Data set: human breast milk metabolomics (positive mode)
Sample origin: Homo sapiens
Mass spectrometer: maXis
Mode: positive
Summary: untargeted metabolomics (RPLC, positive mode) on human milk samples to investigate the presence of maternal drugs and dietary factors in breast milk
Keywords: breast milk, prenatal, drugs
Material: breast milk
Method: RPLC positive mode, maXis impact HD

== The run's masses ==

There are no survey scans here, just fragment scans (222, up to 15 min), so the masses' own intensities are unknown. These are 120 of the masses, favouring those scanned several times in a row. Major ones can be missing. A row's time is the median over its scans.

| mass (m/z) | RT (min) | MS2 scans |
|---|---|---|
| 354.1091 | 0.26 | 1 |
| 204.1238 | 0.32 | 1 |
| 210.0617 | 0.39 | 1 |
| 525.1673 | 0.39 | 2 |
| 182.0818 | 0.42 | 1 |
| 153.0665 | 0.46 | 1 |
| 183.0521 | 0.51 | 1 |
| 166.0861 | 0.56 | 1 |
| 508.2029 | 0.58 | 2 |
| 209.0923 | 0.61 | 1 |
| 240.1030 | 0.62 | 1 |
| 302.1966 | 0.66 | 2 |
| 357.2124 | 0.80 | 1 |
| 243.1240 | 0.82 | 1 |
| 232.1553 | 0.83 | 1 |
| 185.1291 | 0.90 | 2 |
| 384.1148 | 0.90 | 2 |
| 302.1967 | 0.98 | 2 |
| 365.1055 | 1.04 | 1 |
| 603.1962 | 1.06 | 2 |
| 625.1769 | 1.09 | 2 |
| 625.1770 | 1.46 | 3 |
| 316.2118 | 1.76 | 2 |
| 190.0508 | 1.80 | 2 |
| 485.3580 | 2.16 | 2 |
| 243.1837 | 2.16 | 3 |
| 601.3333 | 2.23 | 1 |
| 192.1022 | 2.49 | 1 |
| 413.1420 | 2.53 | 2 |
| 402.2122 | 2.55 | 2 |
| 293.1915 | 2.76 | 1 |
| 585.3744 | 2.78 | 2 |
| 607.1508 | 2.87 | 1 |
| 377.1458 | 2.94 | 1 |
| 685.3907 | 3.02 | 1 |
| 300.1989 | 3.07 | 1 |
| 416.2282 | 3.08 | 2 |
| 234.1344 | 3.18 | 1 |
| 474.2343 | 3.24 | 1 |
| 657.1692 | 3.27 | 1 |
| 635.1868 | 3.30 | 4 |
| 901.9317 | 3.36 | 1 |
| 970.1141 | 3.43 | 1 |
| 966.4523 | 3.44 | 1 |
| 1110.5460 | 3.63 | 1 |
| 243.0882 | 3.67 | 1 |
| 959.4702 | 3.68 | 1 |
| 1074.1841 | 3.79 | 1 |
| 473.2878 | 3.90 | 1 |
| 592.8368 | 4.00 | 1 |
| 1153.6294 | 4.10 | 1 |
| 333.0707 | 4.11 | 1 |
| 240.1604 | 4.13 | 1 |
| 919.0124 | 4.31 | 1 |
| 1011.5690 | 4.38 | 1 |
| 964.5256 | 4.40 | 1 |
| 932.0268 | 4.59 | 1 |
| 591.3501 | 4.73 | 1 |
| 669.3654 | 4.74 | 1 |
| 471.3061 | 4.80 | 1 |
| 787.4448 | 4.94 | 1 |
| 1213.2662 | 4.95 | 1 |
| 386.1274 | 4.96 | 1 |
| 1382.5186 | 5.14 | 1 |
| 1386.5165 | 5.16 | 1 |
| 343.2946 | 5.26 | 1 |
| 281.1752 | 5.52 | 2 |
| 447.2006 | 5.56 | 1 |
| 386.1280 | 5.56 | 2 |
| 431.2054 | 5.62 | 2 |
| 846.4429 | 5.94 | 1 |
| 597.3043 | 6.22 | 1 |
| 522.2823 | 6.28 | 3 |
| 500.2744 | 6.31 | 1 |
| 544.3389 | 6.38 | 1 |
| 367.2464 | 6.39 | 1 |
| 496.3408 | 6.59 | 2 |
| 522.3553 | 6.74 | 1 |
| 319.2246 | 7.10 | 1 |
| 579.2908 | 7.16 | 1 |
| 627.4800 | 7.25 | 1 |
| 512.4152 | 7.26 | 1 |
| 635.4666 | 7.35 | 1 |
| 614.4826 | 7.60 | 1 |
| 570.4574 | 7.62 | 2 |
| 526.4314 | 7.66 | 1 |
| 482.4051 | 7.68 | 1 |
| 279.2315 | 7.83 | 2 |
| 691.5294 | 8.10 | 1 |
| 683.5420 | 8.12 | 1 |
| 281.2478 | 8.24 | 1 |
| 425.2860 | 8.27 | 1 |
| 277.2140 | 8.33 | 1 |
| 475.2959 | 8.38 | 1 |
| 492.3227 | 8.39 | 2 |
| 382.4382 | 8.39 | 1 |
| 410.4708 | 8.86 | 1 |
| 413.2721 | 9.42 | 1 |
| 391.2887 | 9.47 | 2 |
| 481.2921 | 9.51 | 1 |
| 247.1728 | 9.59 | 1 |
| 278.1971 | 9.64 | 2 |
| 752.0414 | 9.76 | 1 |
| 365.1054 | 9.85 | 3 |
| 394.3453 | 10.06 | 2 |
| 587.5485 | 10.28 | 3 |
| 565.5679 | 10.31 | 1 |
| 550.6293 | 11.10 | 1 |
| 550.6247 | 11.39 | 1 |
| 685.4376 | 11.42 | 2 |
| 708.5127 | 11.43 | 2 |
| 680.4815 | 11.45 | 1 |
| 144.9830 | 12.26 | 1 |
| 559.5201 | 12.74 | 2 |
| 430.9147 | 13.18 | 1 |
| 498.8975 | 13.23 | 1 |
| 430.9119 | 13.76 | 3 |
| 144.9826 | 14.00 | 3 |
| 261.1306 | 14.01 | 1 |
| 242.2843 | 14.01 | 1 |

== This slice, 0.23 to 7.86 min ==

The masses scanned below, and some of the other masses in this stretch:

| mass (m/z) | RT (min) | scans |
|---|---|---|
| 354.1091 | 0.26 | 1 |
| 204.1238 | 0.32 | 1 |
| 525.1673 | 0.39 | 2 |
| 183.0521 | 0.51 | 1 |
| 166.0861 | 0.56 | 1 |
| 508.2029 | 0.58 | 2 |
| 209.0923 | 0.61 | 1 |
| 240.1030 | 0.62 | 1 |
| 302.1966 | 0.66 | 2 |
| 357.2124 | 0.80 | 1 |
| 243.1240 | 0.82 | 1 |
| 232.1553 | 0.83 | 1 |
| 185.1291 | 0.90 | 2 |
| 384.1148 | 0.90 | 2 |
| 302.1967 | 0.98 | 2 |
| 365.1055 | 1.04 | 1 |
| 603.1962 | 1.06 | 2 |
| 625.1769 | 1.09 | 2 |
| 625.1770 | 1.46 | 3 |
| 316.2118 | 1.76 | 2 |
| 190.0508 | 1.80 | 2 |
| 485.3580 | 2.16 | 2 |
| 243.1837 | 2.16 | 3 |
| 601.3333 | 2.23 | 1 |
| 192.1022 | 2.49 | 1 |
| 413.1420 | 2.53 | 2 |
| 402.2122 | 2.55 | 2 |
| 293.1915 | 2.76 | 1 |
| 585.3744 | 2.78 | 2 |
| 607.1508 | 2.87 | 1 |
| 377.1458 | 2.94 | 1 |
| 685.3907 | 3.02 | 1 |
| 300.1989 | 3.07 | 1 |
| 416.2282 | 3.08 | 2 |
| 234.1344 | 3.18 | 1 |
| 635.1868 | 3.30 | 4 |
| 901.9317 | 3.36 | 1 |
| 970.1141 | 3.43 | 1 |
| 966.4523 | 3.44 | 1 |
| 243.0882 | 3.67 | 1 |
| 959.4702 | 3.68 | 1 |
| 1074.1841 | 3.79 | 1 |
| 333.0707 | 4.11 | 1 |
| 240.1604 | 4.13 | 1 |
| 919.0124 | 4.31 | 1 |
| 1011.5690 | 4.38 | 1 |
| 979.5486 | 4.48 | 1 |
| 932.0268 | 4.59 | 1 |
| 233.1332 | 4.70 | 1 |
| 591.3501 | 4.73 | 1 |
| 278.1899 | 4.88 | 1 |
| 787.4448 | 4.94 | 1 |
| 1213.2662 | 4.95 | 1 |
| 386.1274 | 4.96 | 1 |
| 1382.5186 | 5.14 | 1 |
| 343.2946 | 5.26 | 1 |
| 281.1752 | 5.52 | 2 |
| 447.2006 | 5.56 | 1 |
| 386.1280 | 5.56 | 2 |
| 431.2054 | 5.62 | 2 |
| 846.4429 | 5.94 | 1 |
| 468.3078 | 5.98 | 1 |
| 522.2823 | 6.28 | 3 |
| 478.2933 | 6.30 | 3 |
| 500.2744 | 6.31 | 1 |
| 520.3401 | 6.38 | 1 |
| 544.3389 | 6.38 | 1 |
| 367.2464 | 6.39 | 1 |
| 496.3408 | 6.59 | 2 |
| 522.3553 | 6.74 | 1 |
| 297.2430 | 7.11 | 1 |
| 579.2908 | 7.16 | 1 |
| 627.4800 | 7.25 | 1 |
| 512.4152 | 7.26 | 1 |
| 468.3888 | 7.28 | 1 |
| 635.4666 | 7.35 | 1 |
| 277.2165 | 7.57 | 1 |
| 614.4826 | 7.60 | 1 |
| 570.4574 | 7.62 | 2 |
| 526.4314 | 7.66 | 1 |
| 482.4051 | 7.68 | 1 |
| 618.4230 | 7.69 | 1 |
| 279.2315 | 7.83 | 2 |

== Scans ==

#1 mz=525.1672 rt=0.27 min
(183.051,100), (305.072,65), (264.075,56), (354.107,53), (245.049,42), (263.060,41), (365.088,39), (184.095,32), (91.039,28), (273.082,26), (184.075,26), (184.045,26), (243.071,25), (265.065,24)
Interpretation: Fragments with one fitting formula: 91.039 C3H7O3+.

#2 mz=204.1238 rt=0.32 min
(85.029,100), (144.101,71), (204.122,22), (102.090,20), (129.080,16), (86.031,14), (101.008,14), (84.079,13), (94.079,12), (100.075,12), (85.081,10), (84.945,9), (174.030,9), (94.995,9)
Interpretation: Ion formula C9H18NO4+; adduct and structure open.
Assigned peaks: 85.029: C4H5O2+; 100.075: C5H10NO+; 102.090: C5H12NO+; 144.101: C7H14NO2+ (loss of C2H4O2); 204.122: C9H18NO4+ precursor

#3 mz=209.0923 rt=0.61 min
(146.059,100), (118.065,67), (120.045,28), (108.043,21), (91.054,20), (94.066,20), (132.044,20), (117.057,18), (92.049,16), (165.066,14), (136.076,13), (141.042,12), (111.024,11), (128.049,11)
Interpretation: Level 3: C10H12N2O3 | [M+H]+ | Kynurenine or isomer | Nc1ccccc1C(=O)CC(N)C(=O)O. Class: Organic oxygen compounds > Organooxygen compounds.
Assigned peaks: 91.054: C7H7+; 92.049: C6H6N+; 94.066: C6H8N+; 118.065: C8H8N+ (loss of C2H5NO3); 120.045: C7H6NO+ (loss of C3H7NO2); 128.049: C9H6N+; 132.044: C8H6NO+ (loss of C2H7NO2); 136.076: C8H10NO+ (loss of C2H3NO2); 146.059: C9H8NO+ (loss of CH5NO2)

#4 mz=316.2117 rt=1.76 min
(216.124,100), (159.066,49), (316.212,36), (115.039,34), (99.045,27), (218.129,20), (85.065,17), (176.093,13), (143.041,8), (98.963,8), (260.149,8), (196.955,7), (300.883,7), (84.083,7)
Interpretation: Likely formula C16H29NO5 ([M+H]+, ion C16H30NO5+).
Ranked candidates for C16H29NO5 [M+H]+: COC(=O)CCC(=O)OCCN1C(C)(C)CC(O)CC1(C)C: 0.43; C=C(CC(=O)OC)OOCCN1C(C)(C)CC(O)CC1(C)C: 0.14; COC(=O)CCC(=O)OCCN1C(C)(C)CCC(O)C1(C)C: 0.03; something else: 0.40
Assigned peaks: 85.065: C5H9O+; 99.045: C5H7O2+; 115.039: C5H7O3+; 159.066: C7H11O4+; 176.093: C7H14NO4+; 216.124: C10H18NO4+; 260.149: C12H22NO5+ (loss of C4H8); 316.212: C16H30NO5+ precursor

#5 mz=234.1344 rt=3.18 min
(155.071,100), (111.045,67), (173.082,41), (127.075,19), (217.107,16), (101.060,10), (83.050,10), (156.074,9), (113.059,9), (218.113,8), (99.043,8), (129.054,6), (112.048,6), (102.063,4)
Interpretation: Ion formula C10H20NO5+; adduct and structure open.
Assigned peaks: 83.050: C5H7O+; 99.043: C5H7O2+; 101.060: C5H9O2+; 111.045: C6H7O2+; 113.059: C6H9O2+; 127.075: C7H11O2+; 129.054: C6H9O3+; 155.071: C8H11O3+; 173.082: C8H13O4+ (loss of C2H7NO); 217.107: C10H17O5+ (loss of NH3)

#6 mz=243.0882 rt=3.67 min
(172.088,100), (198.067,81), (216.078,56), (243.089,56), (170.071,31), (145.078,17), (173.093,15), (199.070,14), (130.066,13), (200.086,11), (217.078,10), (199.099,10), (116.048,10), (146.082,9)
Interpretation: C12H10N4O2, [M+H]+: lumichrome or an isomer (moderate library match). Cc1cc2nc3nc(O)nc(O)c3nc2cc1C. Belongs to Pteridines and derivatives.
Assigned peaks: 130.066: C9H8N+; 145.078: C9H9N2+ (loss of C3H2N2O2); 170.071: C10H8N3+ (loss of C2H3NO2); 172.088: C10H10N3+ (loss of C2HNO2); 198.067: C11H8N3O+ (loss of CH3NO); 199.099: C11H11N4+ (loss of CO2); 216.078: C11H10N3O2+ (loss of HCN); 243.089: C12H11N4O2+ precursor

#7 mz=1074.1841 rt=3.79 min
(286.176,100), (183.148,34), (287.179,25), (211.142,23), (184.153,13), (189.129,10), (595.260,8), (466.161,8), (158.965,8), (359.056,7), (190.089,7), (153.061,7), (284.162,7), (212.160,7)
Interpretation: Not annotated.

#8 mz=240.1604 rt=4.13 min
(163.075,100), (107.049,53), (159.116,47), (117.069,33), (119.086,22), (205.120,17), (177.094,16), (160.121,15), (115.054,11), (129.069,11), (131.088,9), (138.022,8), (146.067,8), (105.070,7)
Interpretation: Formula C13H18O3, ion [M+NH4]+. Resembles 2-Hydroxyibuprofen (CC(C(=O)O)c1ccc(CC(C)(C)O)cc1) but not peak for peak; possibly an isomer. Compound class: Phenylpropanoic acids.
Assigned peaks: 107.049: C7H7O+; 115.054: C9H7+; 117.069: C9H9+; 119.086: C9H11+; 129.069: C10H9+; 159.116: C12H15+; 163.075: C10H11O2+

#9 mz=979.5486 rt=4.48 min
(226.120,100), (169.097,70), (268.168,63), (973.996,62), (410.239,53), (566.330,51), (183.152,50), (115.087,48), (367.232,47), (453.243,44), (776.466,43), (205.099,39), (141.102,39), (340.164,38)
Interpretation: Mass differences fit C8H13NO5 to 776.466. Fragments with one fitting formula: 115.087 C5H11N2O+.

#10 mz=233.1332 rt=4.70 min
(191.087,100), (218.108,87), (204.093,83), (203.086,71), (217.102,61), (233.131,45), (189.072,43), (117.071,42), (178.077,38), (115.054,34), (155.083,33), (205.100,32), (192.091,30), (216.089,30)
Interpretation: Ion formula C18H17+; adduct and structure open. Class: Dibenzocycloheptenes.
Assigned peaks: 115.054: C9H7+; 117.071: C9H9+; 189.072: C15H9+ (loss of C3H8); 191.087: C15H11+ (loss of C3H6); 203.086: C16H11+ (loss of C2H6); 205.100: C16H13+ (loss of C2H4); 217.102: C17H13+ (loss of CH4); 233.131: C18H17+ precursor

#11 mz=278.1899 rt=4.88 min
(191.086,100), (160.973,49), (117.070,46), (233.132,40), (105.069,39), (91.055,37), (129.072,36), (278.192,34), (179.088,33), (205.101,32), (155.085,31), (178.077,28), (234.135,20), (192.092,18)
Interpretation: Ion formula C20H24N+; adduct and structure open. Some main peaks are unassigned, so the spectrum may be mixed.

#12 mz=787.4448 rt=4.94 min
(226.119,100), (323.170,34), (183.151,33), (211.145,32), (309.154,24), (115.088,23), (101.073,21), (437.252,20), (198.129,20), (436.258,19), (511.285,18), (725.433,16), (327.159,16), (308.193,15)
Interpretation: Fragments with one fitting formula: 115.088 C5H11N2O+.

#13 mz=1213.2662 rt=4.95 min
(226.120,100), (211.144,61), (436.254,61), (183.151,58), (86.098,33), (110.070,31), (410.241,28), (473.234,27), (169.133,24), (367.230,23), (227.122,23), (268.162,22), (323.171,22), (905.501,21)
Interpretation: Fragments with one fitting formula: 86.098 C5H12N+. Commonly read as 86.098 (leucine or isoleucine immonium), though other structures fit.

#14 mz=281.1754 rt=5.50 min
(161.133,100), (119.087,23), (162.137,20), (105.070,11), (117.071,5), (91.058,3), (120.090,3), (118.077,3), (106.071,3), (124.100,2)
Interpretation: Likely formula C16H24O4 ([M+H]+, ion C16H25O4+).
Ranked candidates for C16H24O4 [M+H]+: 2,3-dihydroxypropyl 2-[4-(2-methylpropyl)phenyl]propanoate, CC(C)Cc1ccc(C(C)C(=O)OCC(O)CO)cc1: 0.07; CC(C)Cc1ccc(C(C)C(=O)OC(CO)CO)cc1: 0.04; something else: 0.89
Assigned peaks: 105.070: C8H9+; 117.071: C9H9+; 119.087: C9H11+; 161.133: C12H17+

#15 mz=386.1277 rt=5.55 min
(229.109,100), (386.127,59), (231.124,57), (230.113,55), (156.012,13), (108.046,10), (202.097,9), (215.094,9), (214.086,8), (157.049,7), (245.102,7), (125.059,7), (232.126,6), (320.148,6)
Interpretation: Likely formula C18H19N5O3S ([M+H]+, ion C18H20N5O3S+). Class: Benzene and substituted derivatives.
Ranked candidates for C18H19N5O3S [M+H]+: Nc1ccc(S(=O)(=O)Nc2nc3ccccc3nc2N2CCOCC2)cc1: 0.11; something else: 0.89
Assigned peaks: 108.046: C6H6NO+; 156.012: C6H6NO2S+; 202.097: C11H12N3O+; 214.086: C13H12NO2+; 229.109: C12H13N4O+; 231.124: C12H15N4O+; 386.127: C18H20N5O3S+ precursor

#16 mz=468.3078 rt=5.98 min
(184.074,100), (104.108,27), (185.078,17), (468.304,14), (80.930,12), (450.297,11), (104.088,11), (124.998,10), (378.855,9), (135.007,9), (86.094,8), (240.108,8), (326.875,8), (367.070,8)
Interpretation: LPC 14:0, C22H46NO7P, [M+H]+; lysophosphatidylcholine by its class-specific fragments.
Assigned peaks: 104.108: C5H14NO+; 124.998: C2H6O4P+; 450.297: C22H45NO6P+ (loss of H2O)

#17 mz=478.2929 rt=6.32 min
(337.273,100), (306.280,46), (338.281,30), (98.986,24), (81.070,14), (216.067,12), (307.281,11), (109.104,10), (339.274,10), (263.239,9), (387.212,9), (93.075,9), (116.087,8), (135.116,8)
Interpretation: LPE 18:2, C23H44NO7P, [M+H]+; lysophosphatidylethanolamine by its class-specific fragments. The chain is known only by its carbons and double bonds.
Assigned peaks: 81.070: C6H9+; 98.986: H4O4P+; 135.116: C10H15+; 216.067: C12H10NO3+; 263.239: C18H31O+; 306.280: C20H36NO+; 337.273: C21H37O3+; 338.281: C17H41NO3P+

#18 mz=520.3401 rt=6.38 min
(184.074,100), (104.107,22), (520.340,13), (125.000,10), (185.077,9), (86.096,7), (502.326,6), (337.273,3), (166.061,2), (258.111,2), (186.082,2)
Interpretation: Level 3: LPC 18:2 | C26H50NO7P | [M+H]+. The chain is known only by its carbons and double bonds.
Assigned peaks: 86.096: C5H12N+; 104.107: C5H14NO+; 125.000: C2H6O4P+; 184.074: C5H15NO4P+; 502.326: C26H49NO6P+ (loss of H2O); 520.340: C26H51NO7P+ precursor

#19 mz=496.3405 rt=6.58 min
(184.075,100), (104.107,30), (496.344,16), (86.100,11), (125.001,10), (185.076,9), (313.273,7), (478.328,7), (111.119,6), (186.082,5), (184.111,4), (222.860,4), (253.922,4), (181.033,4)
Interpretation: Lipid: LPC 16:0 (C24H50NO7P, [M+H]+). The spectrum gives chain length, not branching or attachment site.
Assigned peaks: 104.107: C5H14NO+; 111.119: C8H15+; 125.001: C2H6O4P+; 313.273: C19H37O3+; 478.328: C24H49NO6P+ (loss of H2O); 496.344: C24H51NO7P+ precursor

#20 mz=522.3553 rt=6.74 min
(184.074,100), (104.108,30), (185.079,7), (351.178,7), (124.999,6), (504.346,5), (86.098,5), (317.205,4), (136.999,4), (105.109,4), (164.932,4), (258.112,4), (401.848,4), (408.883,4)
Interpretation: Level 3: LPC 18:1 | C26H52NO7P | [M+H]+. The chain is known only by its carbons and double bonds.
Assigned peaks: 86.098: C5H12N+; 104.108: C5H14NO+; 124.999: C2H6O4P+; 136.999: C3H6O4P+; 504.346: C26H51NO6P+ (loss of H2O)

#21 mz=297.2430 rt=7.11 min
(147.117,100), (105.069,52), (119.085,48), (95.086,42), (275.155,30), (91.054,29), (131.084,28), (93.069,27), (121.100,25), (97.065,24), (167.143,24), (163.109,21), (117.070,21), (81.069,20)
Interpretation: Likely formula C18H32O3 ([M+H]+, ion C18H33O3+).
Assigned peaks: 81.069: C6H9+; 91.054: C7H7+; 93.069: C7H9+; 95.086: C7H11+; 97.065: C6H9O+; 105.069: C8H9+; 117.070: C9H9+; 119.085: C9H11+; 121.100: C9H13+; 147.117: C11H15+; 167.143: C11H19O+

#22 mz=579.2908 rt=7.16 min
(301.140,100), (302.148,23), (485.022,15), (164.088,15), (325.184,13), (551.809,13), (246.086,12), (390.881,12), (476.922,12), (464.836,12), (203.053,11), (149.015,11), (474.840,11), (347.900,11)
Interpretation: Likely formula C16H22O4 ([2M+Na]+, ion C32H44NaO8+). Another ion of the same compound would help confirm this.
Assigned peaks: 203.053: C6H12NaO6+; 301.140: C16H22NaO4+; 325.184: C14H29O8+

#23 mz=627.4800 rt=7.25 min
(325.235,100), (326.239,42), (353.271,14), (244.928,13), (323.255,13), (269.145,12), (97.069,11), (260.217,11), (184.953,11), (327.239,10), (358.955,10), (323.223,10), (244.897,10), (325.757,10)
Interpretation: Tentatively the lipid MG 14:0 (C17H34O4, [2M+Na]+). Another ion of the same compound would help confirm this.
Assigned peaks: 323.255: C18H36NaO3+; 325.235: C17H34NaO4+

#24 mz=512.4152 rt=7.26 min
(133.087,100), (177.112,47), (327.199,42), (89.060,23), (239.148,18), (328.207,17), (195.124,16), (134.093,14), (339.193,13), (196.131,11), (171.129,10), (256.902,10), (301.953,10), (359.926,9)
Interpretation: Likely formula C26H54O8 ([M+NH4]+, ion C26H58NO8+).
Ranked candidates for C26H54O8 [M+NH4]+: Dodecylheptaglycol, CCCCCCCCCCCCOCCOCCOCCOCCOCCOCCOCCO: 0.39; CCCCCCCC(CCCC)OCCOCCOCCOCCOCCOCCOCCO: 0.04; something else: 0.57
Assigned peaks: 89.060: C4H9O2+; 133.087: C6H13O3+; 177.112: C8H17O4+; 195.124: C8H19O5+; 239.148: C10H23O6+; 327.199: C14H31O8+

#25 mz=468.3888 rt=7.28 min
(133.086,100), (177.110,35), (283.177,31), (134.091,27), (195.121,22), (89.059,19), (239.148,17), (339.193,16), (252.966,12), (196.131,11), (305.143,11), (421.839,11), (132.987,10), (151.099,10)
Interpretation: Best ion formula, uncertain: C24H54NO7+.
Ranked candidates for C24H50O7 [M+NH4]+: Hexaethylene glycol monododecyl ether, CCCCCCCCCCCCOCCOCCOCCOCCOCCOCCO: 0.39; something else: 0.61
Assigned peaks: 195.121: C8H19O5+; 239.148: C10H23O6+; 283.177: C12H27O7+

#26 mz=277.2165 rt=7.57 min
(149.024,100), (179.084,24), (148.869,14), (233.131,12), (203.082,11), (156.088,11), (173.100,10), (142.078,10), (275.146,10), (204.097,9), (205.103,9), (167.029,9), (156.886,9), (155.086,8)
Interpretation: Ion formula C18H29O2+; adduct and structure open. This scan alone may not settle the call. Some main peaks are unassigned, so the spectrum may be mixed.

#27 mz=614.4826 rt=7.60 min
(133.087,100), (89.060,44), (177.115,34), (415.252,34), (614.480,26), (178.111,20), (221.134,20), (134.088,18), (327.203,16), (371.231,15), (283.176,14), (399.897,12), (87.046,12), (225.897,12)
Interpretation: Best ion formula, uncertain: C31H68NO10+. This scan alone may not settle the call.
Assigned peaks: 87.046: C4H7O2+; 89.060: C4H9O2+; 133.087: C6H13O3+; 221.134: C17H17+; 283.176: C12H27O7+; 327.203: C14H31O8+; 371.231: C16H35O9+; 415.252: C18H39O10+; 614.480: C31H68NO10+ precursor

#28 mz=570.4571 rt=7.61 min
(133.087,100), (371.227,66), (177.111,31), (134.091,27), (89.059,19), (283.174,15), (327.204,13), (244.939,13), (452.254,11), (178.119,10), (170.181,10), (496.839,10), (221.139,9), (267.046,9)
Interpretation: Likely formula C29H60O9 ([M+NH4]+, ion C29H64NO9+). Class: Organooxygen compounds. This scan alone may not settle the call.
Ranked candidates for C29H60O9 [M+NH4]+: CCCCCCCCCCCC(C)OCCOCCOCCOCCOCCOCCOCCOCCO: 0.22; CCCCCCCCCCCCCOCCOCCOCCOCCOCCOCCOCCOCCO: 0.15; something else: 0.63
Assigned peaks: 89.059: C4H9O2+; 133.087: C6H13O3+; 177.111: C8H17O4+; 221.139: C10H21O5+; 283.174: C12H27O7+; 327.204: C14H31O8+; 371.227: C16H35O9+

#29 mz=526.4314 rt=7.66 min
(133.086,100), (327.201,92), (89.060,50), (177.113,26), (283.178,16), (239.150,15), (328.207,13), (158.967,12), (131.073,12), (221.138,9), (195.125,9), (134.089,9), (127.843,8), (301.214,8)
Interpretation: Likely formula C27H56O8 ([M+NH4]+, ion C27H60NO8+). Class: Organooxygen compounds. This scan alone may not settle the call.
Ranked candidates for C27H56O8 [M+NH4]+: CCCCCCCCCCCCCOCCOCCOCCOCCOCCOCCOCCO: 0.15; CCCCCCCCCCCC(C)OCCOCCOCCOCCOCCOCCOCCO (in silico): 0.08; something else: 0.77
Assigned peaks: 195.125: C8H19O5+; 239.150: C10H23O6+; 283.178: C12H27O7+; 327.201: C14H31O8+

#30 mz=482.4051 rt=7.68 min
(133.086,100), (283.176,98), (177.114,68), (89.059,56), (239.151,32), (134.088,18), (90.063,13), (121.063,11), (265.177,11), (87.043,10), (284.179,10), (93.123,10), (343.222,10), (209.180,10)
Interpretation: Best ion formula, uncertain: C25H56NO7+. The call may need more than this one scan.
Ranked candidates for C25H52O7 [M+NH4]+: CCCCCCCCCCCCCOCCOCCOCCOCCOCCOCCO: 0.11; something else: 0.89
Assigned peaks: 87.043: C4H7O2+; 239.151: C10H23O6+; 283.176: C12H27O7+

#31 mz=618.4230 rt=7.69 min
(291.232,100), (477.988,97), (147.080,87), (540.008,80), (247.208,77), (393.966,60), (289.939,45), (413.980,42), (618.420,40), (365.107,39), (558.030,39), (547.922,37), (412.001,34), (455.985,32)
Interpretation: Best ion formula, uncertain: C32H60NO10+. The call may need more than this one scan. Some main peaks are unassigned, so the spectrum may be mixed.

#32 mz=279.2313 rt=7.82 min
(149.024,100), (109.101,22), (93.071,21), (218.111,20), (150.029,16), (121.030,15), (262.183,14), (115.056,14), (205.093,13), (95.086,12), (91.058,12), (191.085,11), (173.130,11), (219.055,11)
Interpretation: Ion formula C18H31O2+; adduct and structure open. This scan alone may not settle the call. Some main peaks are unassigned, so the spectrum may be mixed.

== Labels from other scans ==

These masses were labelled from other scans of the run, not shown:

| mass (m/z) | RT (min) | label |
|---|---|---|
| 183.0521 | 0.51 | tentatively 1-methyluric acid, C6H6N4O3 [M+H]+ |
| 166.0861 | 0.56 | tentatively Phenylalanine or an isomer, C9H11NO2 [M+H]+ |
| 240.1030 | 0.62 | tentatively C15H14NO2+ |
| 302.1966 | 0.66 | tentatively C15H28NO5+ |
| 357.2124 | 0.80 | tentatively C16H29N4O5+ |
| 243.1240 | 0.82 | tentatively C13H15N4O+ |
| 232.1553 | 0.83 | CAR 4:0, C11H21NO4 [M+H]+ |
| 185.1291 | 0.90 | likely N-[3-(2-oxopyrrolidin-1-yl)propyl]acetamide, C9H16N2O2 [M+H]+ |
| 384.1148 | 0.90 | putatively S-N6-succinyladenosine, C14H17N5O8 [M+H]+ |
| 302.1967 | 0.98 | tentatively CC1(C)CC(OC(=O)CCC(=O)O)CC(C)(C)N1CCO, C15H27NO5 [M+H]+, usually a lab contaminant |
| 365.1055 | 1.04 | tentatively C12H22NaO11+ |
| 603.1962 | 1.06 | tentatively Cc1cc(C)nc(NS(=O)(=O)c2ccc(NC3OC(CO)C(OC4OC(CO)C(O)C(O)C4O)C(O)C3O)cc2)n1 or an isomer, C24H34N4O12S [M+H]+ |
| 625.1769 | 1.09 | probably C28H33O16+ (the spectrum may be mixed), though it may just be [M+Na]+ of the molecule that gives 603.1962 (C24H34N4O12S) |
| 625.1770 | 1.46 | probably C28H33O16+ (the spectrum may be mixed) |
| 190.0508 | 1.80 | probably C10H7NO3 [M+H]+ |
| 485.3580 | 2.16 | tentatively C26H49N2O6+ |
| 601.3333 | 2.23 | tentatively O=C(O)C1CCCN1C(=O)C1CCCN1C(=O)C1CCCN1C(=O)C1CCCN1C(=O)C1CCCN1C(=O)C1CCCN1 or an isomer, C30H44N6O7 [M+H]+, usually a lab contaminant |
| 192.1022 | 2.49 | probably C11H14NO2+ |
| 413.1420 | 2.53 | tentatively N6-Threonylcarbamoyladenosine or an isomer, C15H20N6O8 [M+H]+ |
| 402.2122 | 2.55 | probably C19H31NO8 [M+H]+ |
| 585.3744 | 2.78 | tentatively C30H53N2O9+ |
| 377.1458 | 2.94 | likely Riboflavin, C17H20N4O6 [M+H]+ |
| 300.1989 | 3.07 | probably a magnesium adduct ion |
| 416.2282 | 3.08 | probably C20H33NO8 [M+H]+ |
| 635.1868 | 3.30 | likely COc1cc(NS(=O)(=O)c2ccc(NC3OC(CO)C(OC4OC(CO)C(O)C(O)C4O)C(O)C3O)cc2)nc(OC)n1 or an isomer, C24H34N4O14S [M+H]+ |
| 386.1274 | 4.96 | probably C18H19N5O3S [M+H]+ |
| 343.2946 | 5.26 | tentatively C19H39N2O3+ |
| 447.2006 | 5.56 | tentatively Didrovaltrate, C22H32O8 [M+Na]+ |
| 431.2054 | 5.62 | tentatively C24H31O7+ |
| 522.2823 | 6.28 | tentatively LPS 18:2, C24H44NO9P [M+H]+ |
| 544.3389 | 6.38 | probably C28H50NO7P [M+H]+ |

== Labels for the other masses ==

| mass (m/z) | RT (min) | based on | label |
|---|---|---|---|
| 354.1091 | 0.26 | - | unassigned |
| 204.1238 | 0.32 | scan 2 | C9H18NO4+ |
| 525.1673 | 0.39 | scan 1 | unassigned |
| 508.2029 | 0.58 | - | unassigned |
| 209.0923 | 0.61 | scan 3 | tentatively Kynurenine or an isomer, C10H12N2O3 [M+H]+ |
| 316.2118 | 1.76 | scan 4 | probably C16H29NO5 [M+H]+ |
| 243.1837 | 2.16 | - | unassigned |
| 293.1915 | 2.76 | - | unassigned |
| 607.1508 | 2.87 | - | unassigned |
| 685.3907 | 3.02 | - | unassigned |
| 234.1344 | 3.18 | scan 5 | C10H20NO5+ |
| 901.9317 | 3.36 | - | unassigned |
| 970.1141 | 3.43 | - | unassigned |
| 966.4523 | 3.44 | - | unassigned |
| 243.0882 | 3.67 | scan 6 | tentatively lumichrome or an isomer, C12H10N4O2 [M+H]+ |
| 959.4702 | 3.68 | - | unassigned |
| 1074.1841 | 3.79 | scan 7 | unassigned |
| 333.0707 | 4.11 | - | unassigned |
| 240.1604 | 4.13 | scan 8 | tentatively 2-Hydroxyibuprofen or an isomer, C13H18O3 [M+NH4]+ |
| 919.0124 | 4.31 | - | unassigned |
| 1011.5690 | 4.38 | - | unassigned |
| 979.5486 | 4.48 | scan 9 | unassigned |
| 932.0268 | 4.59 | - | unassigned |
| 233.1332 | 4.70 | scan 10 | C18H17+ |
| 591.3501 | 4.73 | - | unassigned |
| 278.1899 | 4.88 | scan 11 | probably C20H24N+ (the spectrum may be mixed) |
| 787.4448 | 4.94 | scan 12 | unassigned |
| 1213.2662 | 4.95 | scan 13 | unassigned |
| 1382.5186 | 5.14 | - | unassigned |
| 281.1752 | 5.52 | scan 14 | probably C16H24O4 [M+H]+ |
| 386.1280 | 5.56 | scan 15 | probably C18H19N5O3S [M+H]+ |
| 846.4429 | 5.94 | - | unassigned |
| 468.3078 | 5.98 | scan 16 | LPC 14:0, C22H46NO7P [M+H]+ |
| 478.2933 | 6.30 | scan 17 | LPE 18:2, C23H44NO7P [M+H]+ |
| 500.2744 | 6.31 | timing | probably [M+Na]+ of the molecule that gives 478.2933 (LPE 18:2) |
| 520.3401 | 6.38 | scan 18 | LPC 18:2, C26H50NO7P [M+H]+ |
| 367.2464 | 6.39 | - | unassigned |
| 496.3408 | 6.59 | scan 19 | LPC 16:0, C24H50NO7P [M+H]+ |
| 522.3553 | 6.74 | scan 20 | LPC 18:1, C26H52NO7P [M+H]+ |
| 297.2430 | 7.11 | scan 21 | probably C18H32O3 [M+H]+ |
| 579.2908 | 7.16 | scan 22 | probably C16H22O4 [2M+Na]+ |
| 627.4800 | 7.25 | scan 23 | tentatively MG 14:0, C17H34O4 [2M+Na]+ |
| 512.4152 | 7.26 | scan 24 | probably C26H54O8 [M+NH4]+ |
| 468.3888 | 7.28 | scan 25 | tentatively C24H54NO7+ |
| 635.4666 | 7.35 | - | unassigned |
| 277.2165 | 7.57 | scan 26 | probably C18H29O2+ (the spectrum may be mixed) |
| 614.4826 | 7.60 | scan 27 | tentatively C31H68NO10+ |
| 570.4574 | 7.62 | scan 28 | probably C29H60O9 [M+NH4]+ |
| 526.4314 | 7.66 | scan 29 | probably C27H56O8 [M+NH4]+ |
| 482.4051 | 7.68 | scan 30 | tentatively C25H56NO7+ |
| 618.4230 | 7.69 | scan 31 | tentatively C32H60NO10+ (the spectrum may be mixed) |
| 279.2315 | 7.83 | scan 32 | probably C18H31O2+ (the spectrum may be mixed) |

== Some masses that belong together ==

- At 6.30 min, 2 masses probably come from one molecule, LPE 18:2 (C23H44NO7P): 478.2933 [M+H]+ and 500.2744 [M+Na]+.